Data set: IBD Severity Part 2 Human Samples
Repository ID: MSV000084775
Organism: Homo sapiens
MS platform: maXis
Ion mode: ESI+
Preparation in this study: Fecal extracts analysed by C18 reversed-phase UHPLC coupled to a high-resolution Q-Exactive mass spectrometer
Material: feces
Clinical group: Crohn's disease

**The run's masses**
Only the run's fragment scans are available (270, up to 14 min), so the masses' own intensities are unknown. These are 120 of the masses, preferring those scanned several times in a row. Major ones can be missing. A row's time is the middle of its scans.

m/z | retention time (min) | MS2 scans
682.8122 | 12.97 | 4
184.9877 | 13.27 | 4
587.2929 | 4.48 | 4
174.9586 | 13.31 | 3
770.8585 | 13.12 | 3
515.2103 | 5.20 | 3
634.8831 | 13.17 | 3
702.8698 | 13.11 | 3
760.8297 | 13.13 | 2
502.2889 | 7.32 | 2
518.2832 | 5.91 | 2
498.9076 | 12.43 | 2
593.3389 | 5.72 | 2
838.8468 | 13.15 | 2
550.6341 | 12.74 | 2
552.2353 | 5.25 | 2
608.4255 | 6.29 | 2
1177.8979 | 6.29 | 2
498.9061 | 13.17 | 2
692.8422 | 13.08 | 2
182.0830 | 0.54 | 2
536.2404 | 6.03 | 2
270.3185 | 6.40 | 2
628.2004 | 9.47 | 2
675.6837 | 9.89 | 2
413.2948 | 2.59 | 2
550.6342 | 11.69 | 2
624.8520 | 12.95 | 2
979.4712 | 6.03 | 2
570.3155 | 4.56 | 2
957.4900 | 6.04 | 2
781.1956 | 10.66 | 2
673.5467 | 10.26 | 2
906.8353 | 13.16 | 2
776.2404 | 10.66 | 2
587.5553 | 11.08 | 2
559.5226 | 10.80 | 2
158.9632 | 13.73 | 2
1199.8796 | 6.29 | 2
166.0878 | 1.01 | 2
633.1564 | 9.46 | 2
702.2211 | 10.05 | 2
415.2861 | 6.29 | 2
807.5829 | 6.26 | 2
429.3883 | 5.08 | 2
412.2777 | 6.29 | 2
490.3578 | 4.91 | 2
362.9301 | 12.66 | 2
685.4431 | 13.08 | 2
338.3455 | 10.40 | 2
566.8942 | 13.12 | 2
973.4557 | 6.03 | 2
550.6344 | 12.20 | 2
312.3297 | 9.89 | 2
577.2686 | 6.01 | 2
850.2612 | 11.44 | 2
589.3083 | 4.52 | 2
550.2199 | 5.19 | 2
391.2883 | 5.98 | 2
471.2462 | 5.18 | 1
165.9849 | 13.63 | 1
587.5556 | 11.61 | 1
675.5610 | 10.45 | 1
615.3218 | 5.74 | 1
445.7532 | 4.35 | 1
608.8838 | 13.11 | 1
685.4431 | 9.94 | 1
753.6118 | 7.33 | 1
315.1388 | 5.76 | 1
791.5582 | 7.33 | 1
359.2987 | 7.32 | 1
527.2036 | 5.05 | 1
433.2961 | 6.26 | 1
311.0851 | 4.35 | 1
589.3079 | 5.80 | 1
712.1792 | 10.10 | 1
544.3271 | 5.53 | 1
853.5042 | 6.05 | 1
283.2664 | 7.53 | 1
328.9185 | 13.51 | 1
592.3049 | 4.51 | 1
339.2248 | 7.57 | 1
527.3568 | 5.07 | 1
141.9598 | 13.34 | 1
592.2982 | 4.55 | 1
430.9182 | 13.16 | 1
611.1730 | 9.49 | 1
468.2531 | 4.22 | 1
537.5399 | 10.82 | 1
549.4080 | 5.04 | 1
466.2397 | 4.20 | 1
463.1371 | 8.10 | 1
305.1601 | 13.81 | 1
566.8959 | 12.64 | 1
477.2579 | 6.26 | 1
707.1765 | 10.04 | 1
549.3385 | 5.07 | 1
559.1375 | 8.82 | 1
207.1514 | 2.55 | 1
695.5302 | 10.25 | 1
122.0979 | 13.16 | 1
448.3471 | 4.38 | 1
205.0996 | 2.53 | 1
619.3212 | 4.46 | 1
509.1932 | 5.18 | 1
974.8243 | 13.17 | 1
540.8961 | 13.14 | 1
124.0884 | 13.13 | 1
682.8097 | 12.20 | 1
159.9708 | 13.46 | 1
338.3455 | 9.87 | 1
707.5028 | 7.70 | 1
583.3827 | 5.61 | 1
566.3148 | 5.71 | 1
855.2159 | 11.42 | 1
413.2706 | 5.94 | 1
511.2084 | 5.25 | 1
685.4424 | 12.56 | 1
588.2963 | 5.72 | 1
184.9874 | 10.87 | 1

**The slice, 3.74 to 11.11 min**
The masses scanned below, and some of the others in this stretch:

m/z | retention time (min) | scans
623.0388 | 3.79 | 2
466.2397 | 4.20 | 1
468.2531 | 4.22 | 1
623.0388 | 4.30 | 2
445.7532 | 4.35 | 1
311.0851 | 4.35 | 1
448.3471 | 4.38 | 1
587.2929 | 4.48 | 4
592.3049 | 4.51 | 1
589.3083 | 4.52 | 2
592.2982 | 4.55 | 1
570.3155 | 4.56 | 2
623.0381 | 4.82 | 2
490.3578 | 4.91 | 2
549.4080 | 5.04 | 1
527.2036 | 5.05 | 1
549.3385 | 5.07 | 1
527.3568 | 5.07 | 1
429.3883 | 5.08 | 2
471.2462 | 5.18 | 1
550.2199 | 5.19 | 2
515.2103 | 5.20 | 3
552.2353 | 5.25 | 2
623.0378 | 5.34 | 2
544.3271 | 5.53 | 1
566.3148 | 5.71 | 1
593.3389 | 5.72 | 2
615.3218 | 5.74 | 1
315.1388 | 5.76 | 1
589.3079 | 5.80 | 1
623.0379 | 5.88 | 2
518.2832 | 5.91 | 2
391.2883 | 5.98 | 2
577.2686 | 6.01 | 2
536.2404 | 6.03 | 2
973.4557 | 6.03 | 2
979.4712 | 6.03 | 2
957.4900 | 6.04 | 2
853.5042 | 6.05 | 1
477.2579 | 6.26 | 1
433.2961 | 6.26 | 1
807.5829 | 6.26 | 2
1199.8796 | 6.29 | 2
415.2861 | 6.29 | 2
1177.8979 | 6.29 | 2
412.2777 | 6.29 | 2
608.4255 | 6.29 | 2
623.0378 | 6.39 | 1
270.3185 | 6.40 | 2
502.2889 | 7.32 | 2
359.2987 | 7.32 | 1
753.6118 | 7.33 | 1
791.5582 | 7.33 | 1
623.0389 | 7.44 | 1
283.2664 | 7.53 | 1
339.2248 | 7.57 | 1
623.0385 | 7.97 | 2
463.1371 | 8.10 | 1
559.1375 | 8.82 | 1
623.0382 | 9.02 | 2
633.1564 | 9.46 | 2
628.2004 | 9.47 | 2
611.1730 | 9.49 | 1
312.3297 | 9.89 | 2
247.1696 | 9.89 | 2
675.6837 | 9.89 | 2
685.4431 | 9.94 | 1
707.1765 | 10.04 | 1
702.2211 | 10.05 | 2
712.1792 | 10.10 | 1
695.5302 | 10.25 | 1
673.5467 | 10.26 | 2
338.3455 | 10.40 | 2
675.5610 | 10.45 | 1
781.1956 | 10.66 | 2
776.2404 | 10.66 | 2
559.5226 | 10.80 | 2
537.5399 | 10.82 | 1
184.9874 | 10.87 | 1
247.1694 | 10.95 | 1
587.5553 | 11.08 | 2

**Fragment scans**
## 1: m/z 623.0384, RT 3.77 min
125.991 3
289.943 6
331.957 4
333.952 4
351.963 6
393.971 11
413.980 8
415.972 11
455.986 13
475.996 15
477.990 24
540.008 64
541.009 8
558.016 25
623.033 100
Likely inorganic or metal-containing ion. A better scan would help confirm this.

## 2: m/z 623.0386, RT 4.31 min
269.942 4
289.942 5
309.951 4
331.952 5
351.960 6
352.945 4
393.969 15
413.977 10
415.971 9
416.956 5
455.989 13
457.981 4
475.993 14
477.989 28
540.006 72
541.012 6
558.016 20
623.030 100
Likely inorganic or metal-containing ion. A better scan would help confirm this.

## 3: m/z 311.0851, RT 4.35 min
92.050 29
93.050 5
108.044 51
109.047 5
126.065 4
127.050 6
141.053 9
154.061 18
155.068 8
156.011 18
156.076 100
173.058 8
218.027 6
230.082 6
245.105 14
Tentatively Sulfadimethoxine, COc1cc(NS(=O)(=O)c2ccc(N)cc2)nc(OC)n1 (C12H14N4O4S, [M+H]+). A better scan would help confirm this.
Fragment ions:
92.050 C6H6N+
108.044 C6H6NO+
126.065 C5H8N3O+
127.050 C5H7N2O2+
141.053 C7H9O3+
154.061 C6H8N3O2+
155.068 C8H11O3+
156.011 C6H6NO2S+
156.076 C6H10N3O2+
218.027 C11H8NO2S+
245.105 C12H13N4O2+
Structure candidates for C12H14N4O4S [M+H]+, most likely first:
Sulfadimethoxine, COc1cc(NS(=O)(=O)c2ccc(N)cc2)nc(OC)n1 54%
sulphamoprine, COc1cc(OC)nc(NS(=O)(=O)c2ccc(N)cc2)n1 6%
Sulfadoxine, COc1ncnc(NS(=O)(=O)c2ccc(N)cc2)c1OC 3%
other 37%

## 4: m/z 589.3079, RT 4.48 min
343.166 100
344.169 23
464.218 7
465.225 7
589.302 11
Tentatively C=CC1=C(C)C(CC2=NC(=Cc3[nH]c(CC4NC(=O)C(C)=C4CC)c(C)c3CCC(=O)O)C(CCC(=O)O)=C2C)NC1=O (C33H40N4O6, [M+H]+).
Fragment ions:
465.225 C28H33O6+
589.302 precursor
Structure candidates for C33H40N4O6 [M+H]+, most likely first:
C=CC1=C(C)C(CC2=NC(=Cc3[nH]c(CC4NC(=O)C(C)=C4CC)c(C)c3CCC(=O)O)C(CCC(=O)O)=C2C)NC1=O 59%
other 41%

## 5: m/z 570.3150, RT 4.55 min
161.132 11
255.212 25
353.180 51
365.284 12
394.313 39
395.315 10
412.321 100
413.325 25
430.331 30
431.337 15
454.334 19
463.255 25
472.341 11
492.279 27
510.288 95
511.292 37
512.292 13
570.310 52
C29H48NO8S+; most likely C29H47NO8S as [M+H]+. No structure assigned. Another ion of the same compound would help confirm this.
Fragment ions:
161.132 C12H17+
353.180 C19H29O4S+
454.334 C26H48NO3S+
472.341 C29H46NO4+
492.279 C27H42NO5S+
510.288 C27H44NO6S+
570.310 precursor

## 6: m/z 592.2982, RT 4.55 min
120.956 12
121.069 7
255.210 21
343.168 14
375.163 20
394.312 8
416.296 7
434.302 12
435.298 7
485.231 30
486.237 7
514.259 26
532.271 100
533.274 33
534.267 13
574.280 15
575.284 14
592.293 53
Appears at about the same time as scan 5, and together they fit one molecule, C29H47NO8S, as [M+H]+ there and [M+Na]+ here. The ion is then C29H47NNaO8S+.
Fragment ions:
121.069 C5H13OS+
574.280 C29H45NNaO7S+
592.293 precursor

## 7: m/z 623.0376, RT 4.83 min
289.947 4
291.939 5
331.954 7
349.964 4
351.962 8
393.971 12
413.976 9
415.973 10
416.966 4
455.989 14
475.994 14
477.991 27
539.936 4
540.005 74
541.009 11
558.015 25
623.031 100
Likely inorganic or metal-containing ion. A better scan would help confirm this.

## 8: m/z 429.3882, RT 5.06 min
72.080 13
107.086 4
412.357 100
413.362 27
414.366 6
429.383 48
Best ion formula, uncertain: C28H49N2O+.
Fragment ions:
72.080 C4H10N+
107.086 C8H11+
412.357 C28H46NO+
429.383 precursor
Structure candidates for C28H48N2O [M+H]+, most likely first:
CC(CCC(=O)NCCCCN)C1CCC2C3CCC4CC=CCC4(C)C3CCC12C (in silico) 13%
other 87%

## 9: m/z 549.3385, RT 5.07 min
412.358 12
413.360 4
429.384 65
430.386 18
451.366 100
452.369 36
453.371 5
C28H50N2NaO5S+; most likely C28H50N2O5S as [M+Na]+. No structure assigned. Another ion of the same compound would help confirm this.
Fragment ions:
429.384 C26H50N2NaO+
451.366 C28H48N2NaO+

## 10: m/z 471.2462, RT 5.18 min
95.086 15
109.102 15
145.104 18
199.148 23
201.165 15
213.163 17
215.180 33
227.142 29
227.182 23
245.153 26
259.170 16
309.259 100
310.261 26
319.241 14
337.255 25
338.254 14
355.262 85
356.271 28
C24H39O7S+; most likely C24H38O7S as [M+H]+. No structure assigned.
Fragment ions:
95.086 C7H11+
109.102 C8H13+
145.104 C8H17S+
213.163 C16H21+
227.142 C16H19O+
227.182 C14H27S+
319.241 C21H35S+
355.262 C21H39O2S+
Structure candidates for C24H38O7S [M+H]+, most likely first:
CC(CCC(=O)O)C1CCC2C3CCC4CC(OS(=O)(=O)O)CCC4(C)C3CC(=O)C12C (in silico) 13%
other 87%

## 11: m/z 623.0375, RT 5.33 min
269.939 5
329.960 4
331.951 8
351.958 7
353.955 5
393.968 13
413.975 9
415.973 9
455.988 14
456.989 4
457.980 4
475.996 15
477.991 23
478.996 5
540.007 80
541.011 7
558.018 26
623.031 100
Likely inorganic or metal-containing ion. A better scan would help confirm this.

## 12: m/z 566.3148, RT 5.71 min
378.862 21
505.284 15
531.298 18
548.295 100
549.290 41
C31H45NNaO7+; most likely C31H45NO7 as [M+Na]+. No structure assigned. A better scan would help confirm this.
Fragment ions:
505.284 C30H42NaO5+
548.295 C31H43NNaO6+
Structure candidates for C31H45NO7 [M+Na]+, most likely first:
CC(CCC(=O)Nc1ccc(O)c(C(=O)O)c1)C1CCC2C3C(O)CC4CC(O)CCC4(C)C3CC(O)C12C (in silico) 12%
other 88%

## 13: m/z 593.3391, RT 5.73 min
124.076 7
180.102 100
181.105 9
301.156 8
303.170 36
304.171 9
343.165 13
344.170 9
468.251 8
Best ion formula, uncertain: C33H45N4O6+. A better scan would help confirm this.
Fragment ions:
124.076 C7H10NO+
180.102 C10H14NO2+
Structure candidates for C33H44N4O6 [M+H]+, most likely first:
Urobilinogen, CCC1=C(C)C(Cc2[nH]c(Cc3[nH]c(CC4NC(=O)C(C)=C4CC)c(C)c3CCC(=O)O)c(CCC(=O)O)c2C)NC1=O 39%
CCC1=C(C)C(Cc2[nH]c(Cc3[nH]c(CC4NC(=O)C(CC)=C4C)c(C)c3CCC(=O)O)c(CCC(=O)O)c2C)NC1=O 4%
other 57%

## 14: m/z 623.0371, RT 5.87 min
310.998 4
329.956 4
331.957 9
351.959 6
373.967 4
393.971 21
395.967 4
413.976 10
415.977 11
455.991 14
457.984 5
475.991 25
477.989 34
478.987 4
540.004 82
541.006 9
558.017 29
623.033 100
Likely inorganic or metal-containing ion. A better scan would help confirm this.

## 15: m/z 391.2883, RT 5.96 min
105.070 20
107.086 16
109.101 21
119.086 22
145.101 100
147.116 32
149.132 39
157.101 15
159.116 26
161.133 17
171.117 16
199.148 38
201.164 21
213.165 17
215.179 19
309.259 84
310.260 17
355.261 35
Tentatively 12-Ketolithocholic acid, CC(CCC(=O)O)C1CCC2C3CCC4CC(O)CCC4(C)C3CC(=O)C12C (C24H38O4, [M+H]+).
Fragment ions:
105.070 C8H9+
107.086 C8H11+
109.101 C8H13+
119.086 C9H11+
145.101 C11H13+
147.116 C11H15+
149.132 C11H17+
157.101 C12H13+
159.116 C12H15+
161.133 C12H17+
171.117 C13H15+
199.148 C15H19+
201.164 C15H21+
215.179 C16H23+
309.259 C23H33+
355.261 C24H35O2+
Structure candidates for C24H38O4 [M+H]+, most likely first:
12-Ketolithocholic acid, CC(CCC(=O)O)C1CCC2C3CCC4CC(O)CCC4(C)C3CC(=O)C12C 55%
CC(CC(O)C(=O)O)C1CCC2C3CCC4CCCCC4(C)C3CC(=O)C12C 5%
7beta-Hydroxy-12-oxo-5beta-cholan-24-oic Acid, CC(CCC(=O)O)C1CCC2C3C(O)CC4CCCCC4(C)C3CC(=O)C12C 4%
other 36%

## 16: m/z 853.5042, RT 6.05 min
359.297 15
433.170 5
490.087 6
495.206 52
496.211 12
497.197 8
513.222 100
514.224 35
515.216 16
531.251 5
Best ion formula, uncertain: C45H73O15+. A better scan would help confirm this.

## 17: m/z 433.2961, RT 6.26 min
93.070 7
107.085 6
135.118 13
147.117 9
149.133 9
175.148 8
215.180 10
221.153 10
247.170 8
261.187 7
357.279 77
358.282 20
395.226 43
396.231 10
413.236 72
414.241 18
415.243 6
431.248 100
Best ion formula, uncertain: C24H42NaO5+. Another ion of the same compound would help confirm this. Some main peaks are unassigned, so the spectrum may be mixed.

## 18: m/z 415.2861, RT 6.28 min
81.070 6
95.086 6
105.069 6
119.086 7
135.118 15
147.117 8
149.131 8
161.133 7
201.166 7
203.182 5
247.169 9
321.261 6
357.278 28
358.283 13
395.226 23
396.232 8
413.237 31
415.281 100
Composition C24H40NaO4+; not identified further. A better scan would help confirm this.
Fragment ions:
81.070 C6H9+
95.086 C7H11+
105.069 C8H9+
119.086 C9H11+
135.118 C10H15+
147.117 C11H15+
161.133 C12H17+
247.169 C16H23O2+
415.281 precursor

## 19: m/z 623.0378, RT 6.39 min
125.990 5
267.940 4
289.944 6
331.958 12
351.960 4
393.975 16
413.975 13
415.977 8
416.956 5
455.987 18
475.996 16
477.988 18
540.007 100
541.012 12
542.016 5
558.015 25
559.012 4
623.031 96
Likely inorganic or metal-containing ion. A better scan would help confirm this.

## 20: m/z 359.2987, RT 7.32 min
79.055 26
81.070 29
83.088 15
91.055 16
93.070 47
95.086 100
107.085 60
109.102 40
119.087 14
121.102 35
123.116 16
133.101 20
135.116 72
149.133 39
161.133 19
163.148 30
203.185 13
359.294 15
Best ion formula, uncertain: C24H39O2+.
Fragment ions:
79.055 C6H7+
81.070 C6H9+
91.055 C7H7+
93.070 C7H9+
95.086 C7H11+
107.085 C8H11+
109.102 C8H13+
121.102 C9H13+
123.116 C9H15+
133.101 C10H13+
135.116 C10H15+
149.133 C11H17+
161.133 C12H17+
163.148 C12H19+
359.294 precursor

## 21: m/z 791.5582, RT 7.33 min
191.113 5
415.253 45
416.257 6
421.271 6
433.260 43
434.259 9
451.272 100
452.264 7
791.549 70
Best ion formula, uncertain: C48H80KO6+. Another ion of the same compound would help confirm this. Some main peaks are unassigned, so the spectrum may be mixed.

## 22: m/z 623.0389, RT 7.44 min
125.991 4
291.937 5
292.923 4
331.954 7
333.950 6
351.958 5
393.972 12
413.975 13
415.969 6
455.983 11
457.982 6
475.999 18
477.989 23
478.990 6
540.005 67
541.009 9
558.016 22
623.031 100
Likely inorganic or metal-containing ion. A better scan would help confirm this.

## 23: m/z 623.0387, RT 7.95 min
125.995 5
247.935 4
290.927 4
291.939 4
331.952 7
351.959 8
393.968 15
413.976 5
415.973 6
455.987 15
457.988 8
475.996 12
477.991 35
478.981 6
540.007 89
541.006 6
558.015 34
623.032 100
Likely inorganic or metal-containing ion. A better scan would help confirm this.

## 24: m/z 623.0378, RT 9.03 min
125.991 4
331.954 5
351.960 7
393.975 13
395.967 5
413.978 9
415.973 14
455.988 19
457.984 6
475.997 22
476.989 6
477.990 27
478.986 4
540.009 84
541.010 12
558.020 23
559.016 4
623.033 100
Likely inorganic or metal-containing ion. A better scan would help confirm this.

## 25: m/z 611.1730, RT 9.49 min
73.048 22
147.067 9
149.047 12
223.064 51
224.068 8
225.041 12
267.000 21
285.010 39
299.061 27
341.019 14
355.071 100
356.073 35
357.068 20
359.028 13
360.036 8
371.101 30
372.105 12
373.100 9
Likely siloxane background ion.

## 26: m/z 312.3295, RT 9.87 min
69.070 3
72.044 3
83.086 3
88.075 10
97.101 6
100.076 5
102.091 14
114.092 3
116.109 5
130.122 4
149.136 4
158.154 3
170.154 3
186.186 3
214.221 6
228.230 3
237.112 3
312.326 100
C20H42NO+; most likely C20H41NO as [M+H]+. No structure assigned. A better scan would help confirm this.
Fragment ions:
69.070 C5H9+
72.044 C3H6NO+
83.086 C6H11+
88.075 C4H10NO+
97.101 C7H13+
100.076 C5H10NO+
102.091 C5H12NO+
114.092 C6H12NO+
130.122 C7H16NO+
158.154 C9H20NO+
170.154 C10H20NO+
186.186 C11H24NO+
228.230 C14H30NO+
312.326 precursor
Structure candidates for C20H41NO [M+H]+, most likely first:
Icosanamide, CCCCCCCCCCCCCCCCCCCC(N)=O 15%
3,7,11,15-tetramethylhexadecanamide, CC(C)CCCC(C)CCCC(C)CCCC(C)CC(N)=O 3%
other 82%

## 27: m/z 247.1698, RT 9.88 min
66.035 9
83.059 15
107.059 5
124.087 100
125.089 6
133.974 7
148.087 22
Best ion formula, uncertain: C12H19N6+.
Fragment ions:
66.035 C4H4N+
83.059 C4H7N2+
107.059 C6H7N2+
124.087 C6H10N3+
148.087 C8H10N3+

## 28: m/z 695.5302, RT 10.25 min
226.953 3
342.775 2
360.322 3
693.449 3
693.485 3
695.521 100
Composition C42H72NaO6+; not identified further. Another ion of the same compound would help confirm this.

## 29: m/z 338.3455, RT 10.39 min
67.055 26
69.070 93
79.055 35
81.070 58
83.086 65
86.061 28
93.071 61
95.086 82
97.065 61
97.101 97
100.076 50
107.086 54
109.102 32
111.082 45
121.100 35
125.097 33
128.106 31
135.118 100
C22H44NO+; most likely C22H43NO as [M+H]+. No structure assigned. A better scan would help confirm this.
Fragment ions:
67.055 C5H7+
69.070 C5H9+
79.055 C6H7+
81.070 C6H9+
83.086 C6H11+
86.061 C4H8NO+
93.071 C7H9+
95.086 C7H11+
97.065 C6H9O+
97.101 C7H13+
100.076 C5H10NO+
107.086 C8H11+
109.102 C8H13+
121.100 C9H13+
125.097 C8H13O+
128.106 C7H14NO+
135.118 C10H15+

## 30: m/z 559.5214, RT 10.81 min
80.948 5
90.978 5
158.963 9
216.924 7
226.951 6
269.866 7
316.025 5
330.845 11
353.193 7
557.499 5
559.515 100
Composition C34H68N2NaO2+; not identified further. Another ion of the same compound would help confirm this.

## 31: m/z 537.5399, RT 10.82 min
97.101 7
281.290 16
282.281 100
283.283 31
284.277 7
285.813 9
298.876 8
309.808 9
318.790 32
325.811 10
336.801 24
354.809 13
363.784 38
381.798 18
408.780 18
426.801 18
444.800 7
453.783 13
Tentatively N-[2-(hexadecanoylamino)ethyl]hexadecanamide, CCCCCCCCCCCCCCCC(=O)NCCNC(=O)CCCCCCCCCCCCCCC or a related isomer (C34H68N2O2, [M+H]+). Some main peaks are unassigned, so the spectrum may be mixed.

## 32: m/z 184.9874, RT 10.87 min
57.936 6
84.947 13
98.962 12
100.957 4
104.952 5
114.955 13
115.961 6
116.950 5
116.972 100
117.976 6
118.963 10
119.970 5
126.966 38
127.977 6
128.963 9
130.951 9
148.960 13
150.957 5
Likely inorganic or metal-containing ion.

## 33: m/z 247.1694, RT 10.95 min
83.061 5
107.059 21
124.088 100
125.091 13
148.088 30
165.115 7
Best ion formula, uncertain: C12H19N6+.
Fragment ions:
83.061 C4H7N2+
107.059 C6H7N2+
124.088 C6H10N3+

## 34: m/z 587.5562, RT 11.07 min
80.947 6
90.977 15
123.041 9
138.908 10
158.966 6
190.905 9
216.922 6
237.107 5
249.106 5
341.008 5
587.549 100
Likely inorganic or metal-containing ion. A better scan would help confirm this.

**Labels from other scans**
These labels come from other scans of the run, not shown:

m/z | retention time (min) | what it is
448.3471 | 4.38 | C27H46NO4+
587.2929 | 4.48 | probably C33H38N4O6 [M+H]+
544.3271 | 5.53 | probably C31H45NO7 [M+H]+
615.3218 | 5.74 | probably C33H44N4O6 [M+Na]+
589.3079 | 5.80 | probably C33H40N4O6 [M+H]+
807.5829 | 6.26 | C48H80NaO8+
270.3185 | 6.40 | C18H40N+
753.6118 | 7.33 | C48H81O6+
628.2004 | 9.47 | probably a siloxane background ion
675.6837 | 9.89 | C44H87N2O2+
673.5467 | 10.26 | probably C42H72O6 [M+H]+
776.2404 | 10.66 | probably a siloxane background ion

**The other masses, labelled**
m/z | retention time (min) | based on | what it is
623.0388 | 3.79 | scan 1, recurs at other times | probably an inorganic or metal-containing ion (perhaps background, or a peak's tail)
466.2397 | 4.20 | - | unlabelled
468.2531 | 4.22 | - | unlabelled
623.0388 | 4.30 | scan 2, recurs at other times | probably an inorganic or metal-containing ion (perhaps background, or a peak's tail)
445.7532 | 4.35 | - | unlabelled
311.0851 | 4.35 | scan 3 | tentatively Sulfadimethoxine, C12H14N4O4S [M+H]+, often an added standard
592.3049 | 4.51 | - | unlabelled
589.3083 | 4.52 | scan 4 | tentatively C=CC1=C(C)C(CC2=NC(=Cc3[nH]c(CC4NC(=O)C(C)=C4CC)c(C)c3CCC(=O)O)C(CCC(=O)O)=C2C)NC1=O, C33H40N4O6 [M+H]+
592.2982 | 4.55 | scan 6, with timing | probably [M+Na]+ of the molecule that gives 570.3155 (C29H47NO8S)
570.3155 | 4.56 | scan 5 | probably C29H47NO8S [M+H]+
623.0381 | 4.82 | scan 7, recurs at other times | probably an inorganic or metal-containing ion (perhaps background, or a peak's tail)
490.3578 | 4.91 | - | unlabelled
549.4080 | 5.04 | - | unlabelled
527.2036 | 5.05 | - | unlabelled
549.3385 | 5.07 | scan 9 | probably C28H50N2O5S [M+Na]+
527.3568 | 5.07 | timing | probably [M+H]+ of the molecule that gives 549.3385 (C28H50N2O5S)
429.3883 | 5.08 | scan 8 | tentatively C28H49N2O+
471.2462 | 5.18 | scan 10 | probably C24H38O7S [M+H]+
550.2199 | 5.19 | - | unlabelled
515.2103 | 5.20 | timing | probably [M+2Na-H]+ of the molecule that gives 471.2462 (C24H38O7S)
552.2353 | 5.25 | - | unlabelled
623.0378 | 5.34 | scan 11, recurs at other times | probably an inorganic or metal-containing ion (perhaps background, or a peak's tail)
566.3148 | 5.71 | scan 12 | probably C31H45NO7 [M+Na]+
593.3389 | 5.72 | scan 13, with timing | probably [M+H]+ of the molecule that gives 615.3218 (C33H44N4O6)
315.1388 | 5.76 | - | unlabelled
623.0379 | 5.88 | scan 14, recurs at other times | probably an inorganic or metal-containing ion (perhaps background, or a peak's tail)
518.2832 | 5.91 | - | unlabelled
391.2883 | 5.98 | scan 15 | tentatively 12-Ketolithocholic acid, C24H38O4 [M+H]+
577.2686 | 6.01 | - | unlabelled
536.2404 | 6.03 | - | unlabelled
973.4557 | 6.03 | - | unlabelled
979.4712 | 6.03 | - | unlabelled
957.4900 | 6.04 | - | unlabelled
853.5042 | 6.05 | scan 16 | tentatively C45H73O15+
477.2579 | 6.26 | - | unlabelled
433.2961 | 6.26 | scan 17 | tentatively C24H42NaO5+ (the spectrum may be mixed)
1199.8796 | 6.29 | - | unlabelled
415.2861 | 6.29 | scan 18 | probably C24H40NaO4+
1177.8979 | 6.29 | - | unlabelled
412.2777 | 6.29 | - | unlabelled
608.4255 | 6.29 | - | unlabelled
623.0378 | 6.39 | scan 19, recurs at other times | probably an inorganic or metal-containing ion (perhaps background, or a peak's tail)
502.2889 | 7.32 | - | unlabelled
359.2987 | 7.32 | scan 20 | tentatively C24H39O2+
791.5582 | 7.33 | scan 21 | tentatively C48H80KO6+ (the spectrum may be mixed)
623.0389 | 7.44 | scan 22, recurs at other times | probably an inorganic or metal-containing ion (perhaps background, or a peak's tail)
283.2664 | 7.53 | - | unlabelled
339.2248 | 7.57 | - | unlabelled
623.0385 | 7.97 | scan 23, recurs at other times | probably an inorganic or metal-containing ion (perhaps background, or a peak's tail)
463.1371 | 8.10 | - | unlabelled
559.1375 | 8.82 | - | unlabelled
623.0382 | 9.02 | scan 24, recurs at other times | probably an inorganic or metal-containing ion (perhaps background, or a peak's tail)
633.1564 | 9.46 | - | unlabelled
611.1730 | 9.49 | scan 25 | probably a siloxane background ion
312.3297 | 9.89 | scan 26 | probably C20H41NO [M+H]+
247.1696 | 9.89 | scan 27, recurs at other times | tentatively C12H19N6+ (perhaps background, or a peak's tail)
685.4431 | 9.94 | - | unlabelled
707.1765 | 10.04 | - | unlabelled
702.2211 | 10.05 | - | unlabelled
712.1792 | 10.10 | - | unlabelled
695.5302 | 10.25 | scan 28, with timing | probably [M+Na]+ of the molecule that gives 673.5467 (C42H72O6)
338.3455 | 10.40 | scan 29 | probably C22H43NO [M+H]+
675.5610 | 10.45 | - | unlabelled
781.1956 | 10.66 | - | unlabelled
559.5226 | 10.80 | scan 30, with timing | probably [M+Na]+ of the molecule that gives 537.5399 (tentatively N-[2-(hexadecanoylamino)ethyl]hexadecanamide or an isomer), usually a lab contaminant
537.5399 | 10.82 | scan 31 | tentatively N-[2-(hexadecanoylamino)ethyl]hexadecanamide or an isomer, C34H68N2O2 [M+H]+ (the spectrum may be mixed), usually a lab contaminant
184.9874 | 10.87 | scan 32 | probably an inorganic or metal-containing ion
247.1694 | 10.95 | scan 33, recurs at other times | tentatively C12H19N6+ (perhaps background, or a peak's tail)
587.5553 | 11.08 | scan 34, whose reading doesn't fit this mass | unlabelled

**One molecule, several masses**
- At 4.56 min, 2 masses probably come from one molecule, C29H47NO8S: 570.3155 [M+H]+ and 592.2982 [M+Na]+.
- At 5.07 min, 2 masses probably come from one molecule, C28H50N2O5S: 549.3385 [M+Na]+ and 527.3568 [M+H]+.
- At 5.18 min, 2 masses probably come from one molecule, C24H38O7S: 471.2462 [M+H]+ and 515.2103 [M+2Na-H]+.
- At 5.74 min, 2 masses probably come from one molecule, C33H44N4O6: 615.3218 [M+Na]+ and 593.3389 [M+H]+.
- At 10.26 min, 2 masses probably come from one molecule, C42H72O6: 673.5467 [M+H]+ and 695.5302 [M+Na]+.
- At 10.82 min, 2 masses probably come from one molecule, tentatively N-[2-(hexadecanoylamino)ethyl]hexadecanamide or an isomer (C34H68N2O2), usually a lab contaminant: 537.5399 [M+H]+ and 559.5226 [M+Na]+.